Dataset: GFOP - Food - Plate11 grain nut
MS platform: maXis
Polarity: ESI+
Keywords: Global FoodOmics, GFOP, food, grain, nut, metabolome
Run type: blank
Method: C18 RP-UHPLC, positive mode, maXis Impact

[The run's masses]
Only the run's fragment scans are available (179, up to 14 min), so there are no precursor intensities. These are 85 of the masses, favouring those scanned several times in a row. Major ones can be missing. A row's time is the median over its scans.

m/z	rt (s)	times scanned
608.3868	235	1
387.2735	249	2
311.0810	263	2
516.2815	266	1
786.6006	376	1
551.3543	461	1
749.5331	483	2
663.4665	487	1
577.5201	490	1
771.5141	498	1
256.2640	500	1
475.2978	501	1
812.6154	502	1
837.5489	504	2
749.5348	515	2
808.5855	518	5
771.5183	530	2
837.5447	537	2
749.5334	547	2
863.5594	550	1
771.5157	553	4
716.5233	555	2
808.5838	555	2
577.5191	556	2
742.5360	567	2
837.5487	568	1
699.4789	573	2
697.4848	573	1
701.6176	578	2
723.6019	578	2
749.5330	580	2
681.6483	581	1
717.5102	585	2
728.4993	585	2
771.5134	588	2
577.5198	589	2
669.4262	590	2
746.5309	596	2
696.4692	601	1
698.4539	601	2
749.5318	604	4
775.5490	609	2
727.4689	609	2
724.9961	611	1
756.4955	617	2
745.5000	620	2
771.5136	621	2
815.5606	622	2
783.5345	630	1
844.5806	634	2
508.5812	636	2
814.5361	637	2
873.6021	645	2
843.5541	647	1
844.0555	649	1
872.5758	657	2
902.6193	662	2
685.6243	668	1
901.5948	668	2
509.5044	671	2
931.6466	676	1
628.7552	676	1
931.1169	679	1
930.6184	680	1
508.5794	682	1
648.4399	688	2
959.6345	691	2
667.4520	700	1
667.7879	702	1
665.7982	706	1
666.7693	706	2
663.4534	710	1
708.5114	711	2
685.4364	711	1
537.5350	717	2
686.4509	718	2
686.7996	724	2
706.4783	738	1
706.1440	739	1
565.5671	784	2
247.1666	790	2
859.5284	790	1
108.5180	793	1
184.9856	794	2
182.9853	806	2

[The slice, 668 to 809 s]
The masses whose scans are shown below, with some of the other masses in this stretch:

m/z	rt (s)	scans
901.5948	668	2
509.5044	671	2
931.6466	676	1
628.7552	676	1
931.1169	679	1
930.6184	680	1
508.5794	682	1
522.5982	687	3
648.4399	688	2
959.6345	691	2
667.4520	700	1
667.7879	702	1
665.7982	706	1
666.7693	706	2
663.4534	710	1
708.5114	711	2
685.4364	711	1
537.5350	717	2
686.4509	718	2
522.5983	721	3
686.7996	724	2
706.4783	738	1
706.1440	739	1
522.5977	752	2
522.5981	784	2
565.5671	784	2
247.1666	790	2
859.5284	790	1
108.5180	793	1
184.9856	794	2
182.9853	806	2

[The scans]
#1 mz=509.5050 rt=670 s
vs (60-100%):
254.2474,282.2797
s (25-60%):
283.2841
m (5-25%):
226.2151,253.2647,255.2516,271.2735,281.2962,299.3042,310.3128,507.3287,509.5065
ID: [M+H]+ of C32H64N2O2; a weak lead is N-[2-(tetradecanoylamino)ethyl]hexadecanamide, CCCCCCCCCCCCCCCC(=O)NCCNC(=O)CCCCCCCCCCCCC or something close to it. Confidence 0.50.
Fragment ions:
- 253.2647 C16H33N2+
- 254.2474 C16H32NO+
- 271.2735 C16H35N2O+
- 281.2962 C18H37N2+
- 282.2797 C18H36NO+
- 509.5065 C32H65N2O2+ precursor

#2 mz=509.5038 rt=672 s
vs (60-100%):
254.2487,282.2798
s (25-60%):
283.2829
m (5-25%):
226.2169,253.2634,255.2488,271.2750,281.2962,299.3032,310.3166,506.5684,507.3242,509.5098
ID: C32H65N2O2+; most likely C32H64N2O2 as [M+H]+. No structure assigned. Confidence 0.95.
Fragment ions:
- 226.2169 C14H28NO+
- 253.2634 C16H33N2+
- 254.2487 C16H32NO+
- 271.2750 C16H35N2O+
- 281.2962 C18H37N2+
- 282.2798 C18H36NO+
- 509.5098 C32H65N2O2+ precursor
Structure candidates for C32H64N2O2 [M+H]+, most likely first:
- N-[2-(tetradecanoylamino)ethyl]hexadecanamide, CCCCCCCCCCCCCCCC(=O)NCCNC(=O)CCCCCCCCCCCCC 0.50
- not listed 0.50

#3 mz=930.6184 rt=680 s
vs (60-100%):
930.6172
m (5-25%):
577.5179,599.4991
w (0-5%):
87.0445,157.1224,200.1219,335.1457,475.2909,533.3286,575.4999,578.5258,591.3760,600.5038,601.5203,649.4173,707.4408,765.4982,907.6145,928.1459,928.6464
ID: Small ions: 157.1224 C9H17O2+, 87.0445 C4H7O2+. Formula: undetermined. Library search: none.

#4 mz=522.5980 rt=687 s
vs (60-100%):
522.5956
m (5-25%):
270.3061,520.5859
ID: Ion formula probably C36H76N+. A better scan would help confirm this.

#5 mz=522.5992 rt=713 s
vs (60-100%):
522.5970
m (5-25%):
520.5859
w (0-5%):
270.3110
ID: The ion is C36H76N+. A better scan would help confirm this.

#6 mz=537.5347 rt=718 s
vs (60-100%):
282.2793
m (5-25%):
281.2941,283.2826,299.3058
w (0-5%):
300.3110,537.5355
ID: [M+H]+ of C34H68N2O2; a weak lead is N-[2-(hexadecanoylamino)ethyl]hexadecanamide, CCCCCCCCCCCCCCCC(=O)NCCNC(=O)CCCCCCCCCCCCCCC or something close to it. Confidence 0.68.
Fragment ions:
- 281.2941 C18H37N2+
- 282.2793 C18H36NO+
- 299.3058 C18H39N2O+
- 537.5355 C34H69N2O2+ precursor

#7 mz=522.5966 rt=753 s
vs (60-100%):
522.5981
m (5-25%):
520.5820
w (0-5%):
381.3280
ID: Ion formula probably C36H76N+.

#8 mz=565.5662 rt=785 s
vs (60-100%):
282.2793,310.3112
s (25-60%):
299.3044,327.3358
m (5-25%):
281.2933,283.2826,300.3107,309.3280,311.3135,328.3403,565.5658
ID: Likely N-[2-(hexadecanoylamino)ethyl]octadecanamide, CCCCCCCCCCCCCCCCCC(=O)NCCNC(=O)CCCCCCCCCCCCCCC or a close isomer (C36H72N2O2, [M+H]+). Confidence 0.73.
Fragment ions:
- 282.2793 C18H36NO+
- 299.3044 C18H39N2O+
- 309.3280 C20H41N2+
- 310.3112 C20H40NO+
- 327.3358 C20H43N2O+
- 565.5658 C36H73N2O2+ precursor

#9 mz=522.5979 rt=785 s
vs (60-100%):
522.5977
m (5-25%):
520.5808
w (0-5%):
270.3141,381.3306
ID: The ion is C36H76N+.

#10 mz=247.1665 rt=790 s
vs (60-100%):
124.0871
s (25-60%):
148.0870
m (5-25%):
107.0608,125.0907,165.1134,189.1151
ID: Ion formula probably C12H19N6+. Confidence 0.74.
Fragment ions:
- 107.0608 C6H7N2+
- 124.0871 C6H10N3+
- 148.0870 C8H10N3+ loss of C4H9N3
- 165.1134 C8H13N4+ loss of C4H6N2

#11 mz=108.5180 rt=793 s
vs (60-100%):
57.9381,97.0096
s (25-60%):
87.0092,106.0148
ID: Reads as inorganic or metal-containing ion. A better scan would help confirm this. Confidence 0.78.

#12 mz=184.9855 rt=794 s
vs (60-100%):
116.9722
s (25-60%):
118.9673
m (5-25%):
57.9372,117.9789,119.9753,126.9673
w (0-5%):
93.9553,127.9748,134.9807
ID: Reads as inorganic or metal-containing ion. Confidence 0.80.

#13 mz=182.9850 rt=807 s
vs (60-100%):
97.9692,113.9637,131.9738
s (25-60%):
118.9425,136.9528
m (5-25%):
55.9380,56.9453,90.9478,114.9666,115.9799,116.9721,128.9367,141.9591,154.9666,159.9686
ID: Reads as inorganic or metal-containing ion. Confidence 0.80.

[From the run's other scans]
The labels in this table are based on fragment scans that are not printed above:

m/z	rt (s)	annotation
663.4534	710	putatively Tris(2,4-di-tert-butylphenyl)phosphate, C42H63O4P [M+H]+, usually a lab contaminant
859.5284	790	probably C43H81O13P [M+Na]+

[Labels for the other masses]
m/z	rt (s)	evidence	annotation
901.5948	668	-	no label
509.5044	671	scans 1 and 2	tentatively N-[2-(tetradecanoylamino)ethyl]hexadecanamide or an isomer, C32H64N2O2 [M+H]+, usually a lab contaminant
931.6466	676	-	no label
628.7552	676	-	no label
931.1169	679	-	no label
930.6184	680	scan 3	no label
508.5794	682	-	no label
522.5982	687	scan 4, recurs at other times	tentatively C36H76N+ (perhaps background, or a peak's tail)
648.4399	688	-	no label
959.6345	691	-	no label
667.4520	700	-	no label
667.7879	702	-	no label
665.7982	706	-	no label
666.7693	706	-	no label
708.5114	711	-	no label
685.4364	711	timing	probably [M+Na]+ of the molecule that gives 663.4534 (putatively Tris(2,4-di-tert-butylphenyl)phosphate), usually a lab contaminant
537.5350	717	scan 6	tentatively N-[2-(hexadecanoylamino)ethyl]hexadecanamide or an isomer, C34H68N2O2 [M+H]+, usually a lab contaminant
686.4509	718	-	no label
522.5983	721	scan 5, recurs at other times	probably C36H76N+ (perhaps background, or a peak's tail)
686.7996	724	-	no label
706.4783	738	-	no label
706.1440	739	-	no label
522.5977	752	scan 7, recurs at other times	tentatively C36H76N+ (perhaps background, or a peak's tail)
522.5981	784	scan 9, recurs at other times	probably C36H76N+ (perhaps background, or a peak's tail)
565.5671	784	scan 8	likely N-[2-(hexadecanoylamino)ethyl]octadecanamide or an isomer, C36H72N2O2 [M+H]+, usually a lab contaminant
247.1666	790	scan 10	tentatively C12H19N6+
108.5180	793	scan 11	probably an inorganic or metal-containing ion
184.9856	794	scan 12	probably an inorganic or metal-containing ion
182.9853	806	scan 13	probably an inorganic or metal-containing ion

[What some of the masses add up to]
- At 710 s, 2 masses probably come from one molecule, putatively Tris(2,4-di-tert-butylphenyl)phosphate (C42H63O4P), usually a lab contaminant: 663.4534 [M+H]+ and 685.4364 [M+Na]+.